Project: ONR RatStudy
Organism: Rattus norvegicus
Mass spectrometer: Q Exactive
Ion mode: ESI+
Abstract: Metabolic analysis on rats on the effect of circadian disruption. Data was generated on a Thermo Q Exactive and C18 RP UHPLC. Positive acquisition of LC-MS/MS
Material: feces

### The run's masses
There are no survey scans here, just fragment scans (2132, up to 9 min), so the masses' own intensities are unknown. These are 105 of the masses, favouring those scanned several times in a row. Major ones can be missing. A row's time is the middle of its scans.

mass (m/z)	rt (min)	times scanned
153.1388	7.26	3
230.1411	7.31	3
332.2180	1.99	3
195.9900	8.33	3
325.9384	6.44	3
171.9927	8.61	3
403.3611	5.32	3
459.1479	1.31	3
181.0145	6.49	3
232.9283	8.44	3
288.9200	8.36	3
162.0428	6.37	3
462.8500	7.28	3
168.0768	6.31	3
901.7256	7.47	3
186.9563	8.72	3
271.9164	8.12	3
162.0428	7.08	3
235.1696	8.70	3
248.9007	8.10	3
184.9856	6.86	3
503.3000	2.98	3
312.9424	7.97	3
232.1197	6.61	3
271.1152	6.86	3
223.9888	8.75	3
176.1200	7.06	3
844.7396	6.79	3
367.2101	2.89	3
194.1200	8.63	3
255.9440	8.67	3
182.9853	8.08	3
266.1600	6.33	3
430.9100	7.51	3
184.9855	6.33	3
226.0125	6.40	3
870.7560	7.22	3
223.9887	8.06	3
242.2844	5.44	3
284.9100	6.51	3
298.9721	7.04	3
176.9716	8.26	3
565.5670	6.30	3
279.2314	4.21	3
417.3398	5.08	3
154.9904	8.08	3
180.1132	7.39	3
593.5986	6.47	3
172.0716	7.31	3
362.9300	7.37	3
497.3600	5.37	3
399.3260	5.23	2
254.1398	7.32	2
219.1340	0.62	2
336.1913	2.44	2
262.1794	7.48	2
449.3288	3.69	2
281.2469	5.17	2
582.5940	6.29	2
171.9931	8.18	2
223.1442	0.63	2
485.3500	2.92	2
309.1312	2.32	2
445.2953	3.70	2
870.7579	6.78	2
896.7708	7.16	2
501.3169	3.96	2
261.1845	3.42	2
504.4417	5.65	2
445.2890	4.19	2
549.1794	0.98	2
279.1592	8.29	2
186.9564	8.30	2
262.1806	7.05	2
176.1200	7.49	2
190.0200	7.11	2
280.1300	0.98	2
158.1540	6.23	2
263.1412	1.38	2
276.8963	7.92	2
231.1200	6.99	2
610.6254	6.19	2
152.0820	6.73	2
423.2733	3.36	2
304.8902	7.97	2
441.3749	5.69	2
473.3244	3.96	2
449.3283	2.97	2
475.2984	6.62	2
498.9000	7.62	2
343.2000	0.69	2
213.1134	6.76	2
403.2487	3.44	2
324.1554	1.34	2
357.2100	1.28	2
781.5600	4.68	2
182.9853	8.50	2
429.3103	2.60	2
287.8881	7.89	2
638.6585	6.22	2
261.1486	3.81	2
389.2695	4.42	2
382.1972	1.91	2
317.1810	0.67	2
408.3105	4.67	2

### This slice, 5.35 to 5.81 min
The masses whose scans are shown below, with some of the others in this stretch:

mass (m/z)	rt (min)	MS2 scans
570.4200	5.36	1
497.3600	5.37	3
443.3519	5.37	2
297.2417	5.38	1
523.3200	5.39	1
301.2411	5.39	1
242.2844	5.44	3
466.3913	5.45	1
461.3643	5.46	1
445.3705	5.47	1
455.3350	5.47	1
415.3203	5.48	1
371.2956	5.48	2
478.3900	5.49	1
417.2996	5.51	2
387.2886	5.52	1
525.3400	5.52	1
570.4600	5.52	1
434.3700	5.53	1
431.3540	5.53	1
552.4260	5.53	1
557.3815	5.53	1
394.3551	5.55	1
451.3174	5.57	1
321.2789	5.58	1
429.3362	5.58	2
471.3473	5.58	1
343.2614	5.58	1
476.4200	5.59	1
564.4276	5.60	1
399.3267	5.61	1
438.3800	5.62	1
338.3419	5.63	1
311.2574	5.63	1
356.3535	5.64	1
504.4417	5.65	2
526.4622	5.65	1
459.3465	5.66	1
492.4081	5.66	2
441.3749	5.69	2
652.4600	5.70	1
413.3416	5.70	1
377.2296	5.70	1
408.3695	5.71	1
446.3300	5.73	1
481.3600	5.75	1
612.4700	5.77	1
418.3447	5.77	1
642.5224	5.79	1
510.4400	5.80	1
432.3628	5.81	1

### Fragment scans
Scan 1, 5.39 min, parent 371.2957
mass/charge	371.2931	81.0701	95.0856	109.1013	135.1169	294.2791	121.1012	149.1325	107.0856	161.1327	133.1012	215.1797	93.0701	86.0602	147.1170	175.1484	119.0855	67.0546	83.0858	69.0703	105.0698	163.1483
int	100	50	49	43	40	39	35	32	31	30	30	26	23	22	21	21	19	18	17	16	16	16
Likely Methyl Deoxycholate, COC(=O)CCC(C)C1CCC2C3CCC4CC(O)CCC4(C)C3CC(O)C12C or a close isomer (C25H42O4, [M+H-2H2O]+). Confidence 0.82. Class: Steroids and steroid derivatives.
Peak assignments: 371.2931 = C25H39O2+ (precursor); 215.1797 = C16H23+; 175.1484 = C13H19+; 163.1483 = C12H19+; 161.1327 = C12H17+; 149.1325 = C11H17+; 147.1170 = C11H15+; 135.1169 = C10H15+; 133.1012 = C10H13+; 121.1012 = C9H13+; 119.0855 = C9H11+; 109.1013 = C8H13+; 107.0856 = C8H11+; 105.0698 = C8H9+; 95.0856 = C7H11+; 93.0701 = C7H9+; 83.0858 = C6H11+; 81.0701 = C6H9+; 69.0703 = C5H9+; 67.0546 = C5H7+
Chance of each structure: Methyl Deoxycholate, COC(=O)CCC(C)C1CCC2C3CCC4CC(O)CCC4(C)C3CC(O)C12C as [M+H-2H2O]+ (47%); COC(=O)CCC(C)C1CCC2C3C(O)CC4CC(O)CCC4(C)C3CCC12C as [M+H-2H2O]+ (6%); COC(=O)CCC(C)C1CCC2C3CCC4C=CCCC4(C)C3CC(O)C12C as [M+H-H2O]+ (5%); COC(=O)CCC(C)C1CCC2C3CCC4CC(O)CCC4(C)C3C(O)CC12C as [M+H-2H2O]+ (5%); CC(CCC(=O)O)C1(C)CCC2C3C(O)CC4CC(O)CCC4(C)C3CCC21C as [M+H-2H2O]+ (3%); something else (34%)

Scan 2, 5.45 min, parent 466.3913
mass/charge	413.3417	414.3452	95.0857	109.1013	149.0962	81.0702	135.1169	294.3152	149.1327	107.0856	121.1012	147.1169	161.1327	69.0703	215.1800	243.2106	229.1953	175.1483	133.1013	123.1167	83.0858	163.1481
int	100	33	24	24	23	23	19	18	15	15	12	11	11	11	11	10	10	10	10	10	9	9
Likely formula C28H48O4 ([M+NH4]+, ion C28H52NO4+). Confidence 0.87. Class: Steroids and steroid derivatives.
Peak assignments: 413.3417 = C28H45O2+ loss of 2 H2O + NH3; 294.3152 = C20H40N+; 243.2106 = C18H27+; 229.1953 = C17H25+; 215.1800 = C16H23+; 175.1483 = C13H19+; 163.1481 = C12H19+; 161.1327 = C12H17+; 149.1327 = C11H17+; 149.0962 = C10H13O+; 147.1169 = C11H15+; 135.1169 = C10H15+; 133.1013 = C10H13+; 123.1167 = C9H15+; 121.1012 = C9H13+; 109.1013 = C8H13+; 107.0856 = C8H11+; 95.0857 = C7H11+; 83.0858 = C6H11+; 81.0702 = C6H9+; 69.0703 = C5H9+
Chance of each structure for C28H48O4 [M+NH4]+: CC(CCCCCCC(=O)O)C1CCC2C3CCC4CC(O)CCC4(C)C3CC(O)C12C (10%); something else (90%)

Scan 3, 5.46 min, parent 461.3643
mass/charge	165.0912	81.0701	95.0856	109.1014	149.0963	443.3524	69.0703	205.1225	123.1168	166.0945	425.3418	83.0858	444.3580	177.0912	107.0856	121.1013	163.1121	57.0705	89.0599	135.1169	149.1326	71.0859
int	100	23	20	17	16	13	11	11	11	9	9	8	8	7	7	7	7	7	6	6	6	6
The ion is C29H49O4+. Confidence 1.00. Class: Prenol lipids.
Peak assignments: 443.3524 = C29H47O3+ loss of H2O; 425.3418 = C29H45O2+ loss of 2 H2O; 205.1225 = C13H17O2+; 177.0912 = C11H13O2+; 165.0912 = C10H13O2+; 163.1121 = C11H15O+; 149.1326 = C11H17+; 149.0963 = C10H13O+; 135.1169 = C10H15+; 123.1168 = C9H15+; 121.1013 = C9H13+; 109.1014 = C8H13+; 107.0856 = C8H11+; 95.0856 = C7H11+; 83.0858 = C6H11+; 81.0701 = C6H9+; 71.0859 = C5H11+; 69.0703 = C5H9+; 57.0705 = C4H9+

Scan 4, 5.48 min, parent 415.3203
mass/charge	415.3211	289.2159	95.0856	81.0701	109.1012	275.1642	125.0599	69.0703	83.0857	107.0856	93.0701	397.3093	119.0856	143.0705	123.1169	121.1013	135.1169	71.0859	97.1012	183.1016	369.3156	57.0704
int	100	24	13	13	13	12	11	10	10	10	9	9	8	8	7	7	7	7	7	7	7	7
The ion is C27H43O3+. Confidence 0.99.
Peak assignments: 415.3211 = C27H43O3+ (precursor); 397.3093 = C27H41O2+ loss of H2O; 369.3156 = C26H41O+ loss of CH2O2; 289.2159 = C19H29O2+; 275.1642 = C17H23O3+; 183.1016 = C10H15O3+; 143.0705 = C7H11O3+; 135.1169 = C10H15+; 125.0599 = C7H9O2+; 123.1169 = C9H15+; 121.1013 = C9H13+; 119.0856 = C9H11+; 109.1012 = C8H13+; 107.0856 = C8H11+; 97.1012 = C7H13+; 95.0856 = C7H11+; 93.0701 = C7H9+; 83.0857 = C6H11+; 81.0701 = C6H9+; 71.0859 = C5H11+; 69.0703 = C5H9+; 57.0704 = C4H9+

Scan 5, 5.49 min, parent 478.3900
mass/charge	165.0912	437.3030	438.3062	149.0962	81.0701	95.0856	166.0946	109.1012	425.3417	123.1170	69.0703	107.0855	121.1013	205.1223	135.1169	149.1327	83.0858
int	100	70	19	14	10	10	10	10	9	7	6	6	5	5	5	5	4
Likely formula C29H48O4 ([M+NH4]+, ion C29H52NO4+). Confidence 0.95. Class: Prenol lipids.
Peak assignments: 425.3417 = C29H45O2+ loss of 2 H2O + NH3; 205.1223 = C13H17O2+; 165.0912 = C10H13O2+; 149.1327 = C11H17+; 149.0962 = C10H13O+; 135.1169 = C10H15+; 123.1170 = C9H15+; 121.1013 = C9H13+; 109.1012 = C8H13+; 107.0855 = C8H11+; 95.0856 = C7H11+; 83.0858 = C6H11+; 81.0701 = C6H9+; 69.0703 = C5H9+
Chance of each structure for C29H48O4 [M+NH4]+: 13'-carboxy-alpha-tocopherol, Cc1c(C)c2c(c(C)c1O)CCC(C)(CCCC(C)CCCC(C)CCCC(C)C(=O)O)O2 (48%); something else (52%)

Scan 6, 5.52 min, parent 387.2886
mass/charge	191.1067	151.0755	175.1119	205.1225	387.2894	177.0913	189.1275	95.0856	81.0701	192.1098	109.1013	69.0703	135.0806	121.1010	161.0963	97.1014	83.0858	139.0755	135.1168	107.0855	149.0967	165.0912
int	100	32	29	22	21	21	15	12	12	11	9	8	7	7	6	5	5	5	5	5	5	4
The ion is C25H39O3+. Confidence 0.94.
Peak assignments: 387.2894 = C25H39O3+ (precursor); 205.1225 = C13H17O2+; 191.1067 = C12H15O2+; 189.1275 = C13H17O+; 177.0913 = C11H13O2+; 175.1119 = C12H15O+; 165.0912 = C10H13O2+; 161.0963 = C11H13O+; 151.0755 = C9H11O2+; 149.0967 = C10H13O+; 139.0755 = C8H11O2+; 135.1168 = C10H15+; 135.0806 = C9H11O+; 121.1010 = C9H13+; 109.1013 = C8H13+; 107.0855 = C8H11+; 97.1014 = C7H13+; 95.0856 = C7H11+; 83.0858 = C6H11+; 81.0701 = C6H9+; 69.0703 = C5H9+

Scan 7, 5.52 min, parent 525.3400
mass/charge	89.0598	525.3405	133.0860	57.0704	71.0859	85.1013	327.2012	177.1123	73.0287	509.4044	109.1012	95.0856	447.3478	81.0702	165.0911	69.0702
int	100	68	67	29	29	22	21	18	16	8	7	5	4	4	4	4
By mass alone: 109.1012 C8H13+, 95.0856 C7H11+, 89.0598 C4H9O2+, 85.1013 C6H13+, 73.0287 C3H5O2+, 71.0859 C5H11+, 57.0704 C4H9+. Tentative formulas, best first: C29H49O8+, score 0.23; C27H50NaO8+, score 0.10.

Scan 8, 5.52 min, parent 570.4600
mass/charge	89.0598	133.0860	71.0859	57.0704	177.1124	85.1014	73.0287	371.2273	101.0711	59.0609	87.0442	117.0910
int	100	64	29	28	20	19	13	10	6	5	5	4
[M+NH4]+ of C29H60O9; a weak lead is CCCCCCCCCCCCCOCCOCCOCCOCCOCCOCCOCCOCCO or something close to it. Confidence 0.52. Class: Organooxygen compounds.
Peak assignments: 371.2273 = C16H35O9+; 177.1124 = C8H17O4+; 133.0860 = C6H13O3+; 117.0910 = C6H13O2+; 89.0598 = C4H9O2+; 87.0442 = C4H7O2+; 85.1014 = C6H13+; 73.0287 = C3H5O2+; 71.0859 = C5H11+; 57.0704 = C4H9+
Chance of each structure for C29H60O9 [M+NH4]+: CCCCCCCCCCCCCOCCOCCOCCOCCOCCOCCOCCOCCO (41%); CC(C)CCCCCCCCCCOCCOCCOCCOCCOCCOCCOCCOCCO (10%); something else (49%)

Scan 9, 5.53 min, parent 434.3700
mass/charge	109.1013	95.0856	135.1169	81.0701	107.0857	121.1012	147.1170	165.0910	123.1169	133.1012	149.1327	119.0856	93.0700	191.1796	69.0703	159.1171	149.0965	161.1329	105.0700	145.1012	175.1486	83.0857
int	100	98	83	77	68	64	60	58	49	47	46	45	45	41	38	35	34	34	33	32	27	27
Best ion formula, uncertain: C28H49O3+. The selected precursor is its M+1 isotope peak. Confidence 0.51.

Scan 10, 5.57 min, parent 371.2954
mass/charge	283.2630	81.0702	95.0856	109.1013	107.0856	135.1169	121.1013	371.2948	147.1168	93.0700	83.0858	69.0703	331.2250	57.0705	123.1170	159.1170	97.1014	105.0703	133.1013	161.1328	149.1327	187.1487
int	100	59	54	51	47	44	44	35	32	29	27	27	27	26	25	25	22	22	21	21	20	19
The ion is C25H39O2+. Confidence 1.00. Class: Prenol lipids.
Peak assignments: 371.2948 = C25H39O2+ (precursor); 283.2630 = C18H35O2+ loss of C7H4; 187.1487 = C14H19+; 161.1328 = C12H17+; 159.1170 = C12H15+; 149.1327 = C11H17+; 147.1168 = C11H15+; 135.1169 = C10H15+; 133.1013 = C10H13+; 123.1170 = C9H15+; 121.1013 = C9H13+; 109.1013 = C8H13+; 107.0856 = C8H11+; 105.0703 = C8H9+; 97.1014 = C7H13+; 95.0856 = C7H11+; 93.0700 = C7H9+; 83.0858 = C6H11+; 81.0702 = C6H9+; 69.0703 = C5H9+; 57.0705 = C4H9+

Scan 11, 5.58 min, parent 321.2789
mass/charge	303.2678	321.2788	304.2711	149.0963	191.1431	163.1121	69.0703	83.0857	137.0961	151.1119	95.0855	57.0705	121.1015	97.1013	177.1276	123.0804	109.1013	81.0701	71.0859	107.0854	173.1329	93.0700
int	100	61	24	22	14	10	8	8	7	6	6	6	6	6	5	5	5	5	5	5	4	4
The ion is C21H37O2+. Confidence 0.99.
Peak assignments: 321.2788 = C21H37O2+ (precursor); 303.2678 = C21H35O+ loss of H2O; 191.1431 = C13H19O+; 177.1276 = C12H17O+; 173.1329 = C13H17+; 163.1121 = C11H15O+; 151.1119 = C10H15O+; 149.0963 = C10H13O+; 137.0961 = C9H13O+; 123.0804 = C8H11O+; 121.1015 = C9H13+; 109.1013 = C8H13+; 107.0854 = C8H11+; 97.1013 = C7H13+; 95.0855 = C7H11+; 93.0700 = C7H9+; 83.0857 = C6H11+; 81.0701 = C6H9+; 71.0859 = C5H11+; 69.0703 = C5H9+; 57.0705 = C4H9+

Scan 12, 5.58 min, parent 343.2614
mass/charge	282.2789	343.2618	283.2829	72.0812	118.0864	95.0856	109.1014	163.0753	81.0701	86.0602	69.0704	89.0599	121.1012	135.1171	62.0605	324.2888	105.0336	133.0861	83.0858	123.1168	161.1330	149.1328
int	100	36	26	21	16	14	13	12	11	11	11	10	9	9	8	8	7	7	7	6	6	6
The ion is C21H36NaO2+. Another ion of the same compound would help confirm this. Some main peaks are unassigned, so the spectrum may be mixed.

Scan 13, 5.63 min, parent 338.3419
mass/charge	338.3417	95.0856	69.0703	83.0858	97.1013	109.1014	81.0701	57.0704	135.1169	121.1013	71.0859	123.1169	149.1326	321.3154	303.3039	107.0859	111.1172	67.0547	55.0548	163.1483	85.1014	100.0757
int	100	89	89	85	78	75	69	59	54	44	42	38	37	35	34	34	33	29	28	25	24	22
The ion is C22H44NO+. Confidence 1.00. Class: Fatty Acyls.
Peak assignments: 338.3417 = C22H44NO+ (precursor); 321.3154 = C22H41O+ loss of NH3; 303.3039 = C22H39+ loss of H2O + NH3; 163.1483 = C12H19+; 149.1326 = C11H17+; 135.1169 = C10H15+; 123.1169 = C9H15+; 121.1013 = C9H13+; 111.1172 = C8H15+; 109.1014 = C8H13+; 107.0859 = C8H11+; 100.0757 = C5H10NO+; 97.1013 = C7H13+; 95.0856 = C7H11+; 85.1014 = C6H13+; 83.0858 = C6H11+; 81.0701 = C6H9+; 71.0859 = C5H11+; 69.0703 = C5H9+; 67.0547 = C5H7+; 57.0704 = C4H9+; 55.0548 = C4H7+

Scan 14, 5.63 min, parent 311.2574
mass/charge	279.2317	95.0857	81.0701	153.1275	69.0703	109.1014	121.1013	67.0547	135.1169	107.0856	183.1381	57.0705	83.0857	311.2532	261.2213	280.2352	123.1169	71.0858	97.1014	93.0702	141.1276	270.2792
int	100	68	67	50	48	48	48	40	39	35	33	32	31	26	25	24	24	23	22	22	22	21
The ion is C19H35O3+. Confidence 1.00.
Peak assignments: 279.2317 = C18H31O2+ loss of CH4O; 261.2213 = C18H29O+; 183.1381 = C11H19O2+; 153.1275 = C10H17O+; 141.1276 = C9H17O+; 135.1169 = C10H15+; 123.1169 = C9H15+; 121.1013 = C9H13+; 109.1014 = C8H13+; 107.0856 = C8H11+; 97.1014 = C7H13+; 95.0857 = C7H11+; 93.0702 = C7H9+; 83.0857 = C6H11+; 81.0701 = C6H9+; 71.0858 = C5H11+; 69.0703 = C5H9+; 67.0547 = C5H7+; 57.0705 = C4H9+

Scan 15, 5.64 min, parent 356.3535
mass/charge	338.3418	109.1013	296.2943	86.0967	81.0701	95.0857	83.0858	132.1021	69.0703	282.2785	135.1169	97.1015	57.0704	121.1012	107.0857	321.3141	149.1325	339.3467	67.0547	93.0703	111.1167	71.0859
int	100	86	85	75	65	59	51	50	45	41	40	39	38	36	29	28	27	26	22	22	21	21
Best ion formula, uncertain: C22H46NO2+. Confidence 0.80.
Peak assignments: 338.3418 = C22H44NO+ loss of H2O; 321.3141 = C22H41O+ loss of H2O + NH3; 296.2943 = C19H38NO+ loss of C3H8O; 282.2785 = C18H36NO+ loss of C4H10O; 149.1325 = C11H17+; 135.1169 = C10H15+; 132.1021 = C6H14NO2+; 121.1012 = C9H13+; 111.1167 = C8H15+; 109.1013 = C8H13+; 107.0857 = C8H11+; 97.1015 = C7H13+; 95.0857 = C7H11+; 93.0703 = C7H9+; 86.0967 = C5H12N+; 83.0858 = C6H11+; 81.0701 = C6H9+; 71.0859 = C5H11+; 69.0703 = C5H9+; 67.0547 = C5H7+; 57.0704 = C4H9+

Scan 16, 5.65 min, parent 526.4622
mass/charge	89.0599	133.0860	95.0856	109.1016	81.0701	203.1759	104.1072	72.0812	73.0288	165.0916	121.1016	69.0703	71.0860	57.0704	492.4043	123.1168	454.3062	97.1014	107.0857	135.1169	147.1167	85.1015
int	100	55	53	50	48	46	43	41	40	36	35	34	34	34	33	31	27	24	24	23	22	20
By mass alone: 147.1167 C11H15+, 135.1169 C10H15+, 123.1168 C9H15+, 121.1016 C9H13+, 109.1016 C8H13+, 107.0857 C8H11+, 104.1072 C5H14NO+, 97.1014 C7H13+, 95.0856 C7H11+, 89.0599 C4H9O2+, 85.1015 C6H13+, 81.0701 C6H9+, 73.0288 C3H5O2+, 72.0812 C4H10N+, 71.0860 C5H11+, 69.0703 C5H9+, 57.0704 C4H9+.

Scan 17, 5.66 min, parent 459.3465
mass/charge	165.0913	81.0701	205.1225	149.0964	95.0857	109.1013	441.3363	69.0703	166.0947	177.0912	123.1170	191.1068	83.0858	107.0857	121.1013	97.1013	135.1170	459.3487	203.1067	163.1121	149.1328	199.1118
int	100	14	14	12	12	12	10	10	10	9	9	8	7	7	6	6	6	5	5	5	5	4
The ion is C29H47O4+. Confidence 1.00. Class: Prenol lipids.
Peak assignments: 459.3487 = C29H47O4+ (precursor); 441.3363 = C29H45O3+ loss of H2O; 205.1225 = C13H17O2+; 203.1067 = C13H15O2+; 199.1118 = C14H15O+; 191.1068 = C12H15O2+; 177.0912 = C11H13O2+; 165.0913 = C10H13O2+; 163.1121 = C11H15O+; 149.1328 = C11H17+; 149.0964 = C10H13O+; 135.1170 = C10H15+; 123.1170 = C9H15+; 121.1013 = C9H13+; 109.1013 = C8H13+; 107.0857 = C8H11+; 97.1013 = C7H13+; 95.0857 = C7H11+; 83.0858 = C6H11+; 81.0701 = C6H9+; 69.0703 = C5H9+

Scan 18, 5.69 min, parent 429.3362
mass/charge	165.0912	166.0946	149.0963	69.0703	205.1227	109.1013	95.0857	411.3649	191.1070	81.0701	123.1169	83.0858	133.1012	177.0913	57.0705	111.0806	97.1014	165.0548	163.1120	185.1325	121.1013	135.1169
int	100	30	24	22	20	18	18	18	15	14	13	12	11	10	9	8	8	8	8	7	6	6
The ion is C28H45O3+. Confidence 0.98.
Peak assignments: 205.1227 = C13H17O2+; 191.1070 = C12H15O2+; 185.1325 = C14H17+; 177.0913 = C11H13O2+; 165.0912 = C10H13O2+; 165.0548 = C9H9O3+; 163.1120 = C11H15O+; 149.0963 = C10H13O+; 135.1169 = C10H15+; 133.1012 = C10H13+; 123.1169 = C9H15+; 121.1013 = C9H13+; 111.0806 = C7H11O+; 109.1013 = C8H13+; 97.1014 = C7H13+; 95.0857 = C7H11+; 83.0858 = C6H11+; 81.0701 = C6H9+; 69.0703 = C5H9+; 57.0705 = C4H9+

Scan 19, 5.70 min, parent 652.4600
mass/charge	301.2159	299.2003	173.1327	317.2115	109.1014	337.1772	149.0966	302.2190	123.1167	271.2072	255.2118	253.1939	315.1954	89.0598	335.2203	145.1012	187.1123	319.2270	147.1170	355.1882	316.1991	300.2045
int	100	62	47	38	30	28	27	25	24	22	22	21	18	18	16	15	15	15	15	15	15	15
Likely formula C40H58O6 ([M+NH4]+, ion C40H62NO6+). Confidence 0.95.
Peak assignments: 335.2203 = C20H31O4+; 319.2270 = C20H31O3+; 317.2115 = C20H29O3+; 315.1954 = C20H27O3+; 301.2159 = C20H29O2+; 299.2003 = C20H27O2+; 271.2072 = C19H27O+; 255.2118 = C19H27+; 253.1939 = C19H25+; 187.1123 = C13H15O+; 173.1327 = C13H17+; 149.0966 = C10H13O+; 147.1170 = C11H15+; 145.1012 = C11H13+; 123.1167 = C9H15+; 109.1014 = C8H13+

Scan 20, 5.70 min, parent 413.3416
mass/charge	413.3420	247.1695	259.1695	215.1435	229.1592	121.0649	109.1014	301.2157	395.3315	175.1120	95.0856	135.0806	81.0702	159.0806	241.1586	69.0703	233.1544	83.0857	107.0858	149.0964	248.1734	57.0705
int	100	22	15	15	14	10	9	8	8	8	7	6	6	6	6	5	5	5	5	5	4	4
The ion is C28H45O2+. Confidence 0.97.
Peak assignments: 413.3420 = C28H45O2+ (precursor); 395.3315 = C28H43O+ loss of H2O; 301.2157 = C20H29O2+; 259.1695 = C17H23O2+; 247.1695 = C16H23O2+; 241.1586 = C17H21O+; 233.1544 = C15H21O2+; 229.1592 = C16H21O+; 215.1435 = C15H19O+; 175.1120 = C12H15O+; 159.0806 = C11H11O+; 149.0964 = C10H13O+; 135.0806 = C9H11O+; 121.0649 = C8H9O+; 109.1014 = C8H13+; 107.0858 = C8H11+; 95.0856 = C7H11+; 83.0857 = C6H11+; 81.0702 = C6H9+; 69.0703 = C5H9+; 57.0705 = C4H9+

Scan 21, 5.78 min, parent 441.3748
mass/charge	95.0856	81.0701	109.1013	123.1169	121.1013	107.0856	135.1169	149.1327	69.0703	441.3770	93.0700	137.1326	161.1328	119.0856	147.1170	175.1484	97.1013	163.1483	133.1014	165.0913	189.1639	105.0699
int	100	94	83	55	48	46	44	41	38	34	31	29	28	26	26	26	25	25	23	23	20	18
Likely formula C30H48O2 ([M+H]+, ion C30H49O2+). Confidence 0.84. Class: Prenol lipids.
Peak assignments: 441.3770 = C30H49O2+ (precursor); 189.1639 = C14H21+; 175.1484 = C13H19+; 165.0913 = C10H13O2+; 163.1483 = C12H19+; 161.1328 = C12H17+; 149.1327 = C11H17+; 147.1170 = C11H15+; 137.1326 = C10H17+; 135.1169 = C10H15+; 133.1014 = C10H13+; 123.1169 = C9H15+; 121.1013 = C9H13+; 119.0856 = C9H11+; 109.1013 = C8H13+; 107.0856 = C8H11+; 105.0699 = C8H9+; 97.1013 = C7H13+; 95.0856 = C7H11+; 93.0700 = C7H9+; 81.0701 = C6H9+; 69.0703 = C5H9+
Chance of each structure for C30H48O2 [M+H]+: allobetulone, CC1(C)CCC23CCC4(C)C(CCC5C6(C)CCC(=O)C(C)(C)C6CCC54C)C2C1OC3 (8%); Canophyllal, CC1C(=O)CCC2C1(C)CCC1C2(C)CCC2(C)C3CC(C)(C)CCC3(C=O)CCC12C (6%); something else (86%)

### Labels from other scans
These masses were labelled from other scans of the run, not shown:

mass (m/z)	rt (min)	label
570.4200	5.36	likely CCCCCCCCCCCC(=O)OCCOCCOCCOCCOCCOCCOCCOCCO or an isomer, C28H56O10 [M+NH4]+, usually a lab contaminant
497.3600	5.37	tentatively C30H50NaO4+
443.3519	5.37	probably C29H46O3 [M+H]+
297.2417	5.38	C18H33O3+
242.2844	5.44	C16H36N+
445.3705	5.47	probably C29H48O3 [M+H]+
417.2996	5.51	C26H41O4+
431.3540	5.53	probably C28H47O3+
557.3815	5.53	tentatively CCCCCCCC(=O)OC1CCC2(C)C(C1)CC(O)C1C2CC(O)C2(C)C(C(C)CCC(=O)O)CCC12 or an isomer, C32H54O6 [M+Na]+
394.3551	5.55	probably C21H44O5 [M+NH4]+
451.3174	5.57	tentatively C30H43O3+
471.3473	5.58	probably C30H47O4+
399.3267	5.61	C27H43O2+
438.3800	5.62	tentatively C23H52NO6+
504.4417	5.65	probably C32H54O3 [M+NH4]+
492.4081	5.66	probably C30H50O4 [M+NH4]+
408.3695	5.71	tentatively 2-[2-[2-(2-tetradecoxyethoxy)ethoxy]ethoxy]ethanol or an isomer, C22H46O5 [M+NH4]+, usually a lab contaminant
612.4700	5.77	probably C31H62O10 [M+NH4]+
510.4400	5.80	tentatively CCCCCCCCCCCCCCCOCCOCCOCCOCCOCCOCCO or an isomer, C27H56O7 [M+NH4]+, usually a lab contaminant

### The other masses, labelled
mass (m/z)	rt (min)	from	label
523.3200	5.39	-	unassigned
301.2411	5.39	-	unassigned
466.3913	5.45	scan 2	probably C28H48O4 [M+NH4]+
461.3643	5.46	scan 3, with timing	probably [M+H]+ of the molecule that gives 478.3900 (C29H48O4)
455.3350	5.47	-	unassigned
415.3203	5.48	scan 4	C27H43O3+
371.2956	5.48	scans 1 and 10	likely Methyl Deoxycholate or an isomer, C25H42O4 [M+H-2H2O]+
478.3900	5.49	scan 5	probably C29H48O4 [M+NH4]+
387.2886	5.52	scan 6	C25H39O3+
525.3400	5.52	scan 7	unassigned
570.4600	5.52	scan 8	tentatively CCCCCCCCCCCCCOCCOCCOCCOCCOCCOCCOCCOCCO or an isomer, C29H60O9 [M+NH4]+, usually a lab contaminant
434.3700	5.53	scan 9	perhaps an isotope peak of C28H49O3+
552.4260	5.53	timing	probably [M+NH4]+ of the molecule that gives 557.3815 (C32H54O6)
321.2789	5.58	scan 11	C21H37O2+
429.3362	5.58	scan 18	C28H45O3+
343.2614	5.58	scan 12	probably C21H36NaO2+ (the spectrum may be mixed)
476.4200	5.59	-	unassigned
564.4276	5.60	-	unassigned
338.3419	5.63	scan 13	C22H44NO+
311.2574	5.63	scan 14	C19H35O3+
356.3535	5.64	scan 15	tentatively C22H46NO2+
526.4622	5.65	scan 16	unassigned
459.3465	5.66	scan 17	C29H47O4+
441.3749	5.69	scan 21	probably C30H48O2 [M+H]+
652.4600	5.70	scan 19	probably C40H58O6 [M+NH4]+
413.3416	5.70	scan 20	C28H45O2+
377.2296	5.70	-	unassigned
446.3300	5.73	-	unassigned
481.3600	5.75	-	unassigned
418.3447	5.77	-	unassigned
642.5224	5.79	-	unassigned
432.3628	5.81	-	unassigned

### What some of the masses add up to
- At 5.49 min, 2 masses probably come from one molecule, C29H48O4: 478.3900 [M+NH4]+ and 461.3643 [M+H]+.
- At 5.53 min, 2 masses probably come from one molecule, tentatively CCCCCCCC(=O)OC1CCC2(C)C(C1)CC(O)C1C2CC(O)C2(C)C(C(C)CCC(=O)O)CCC12 or an isomer (C32H54O6): 557.3815 [M+Na]+ and 552.4260 [M+NH4]+.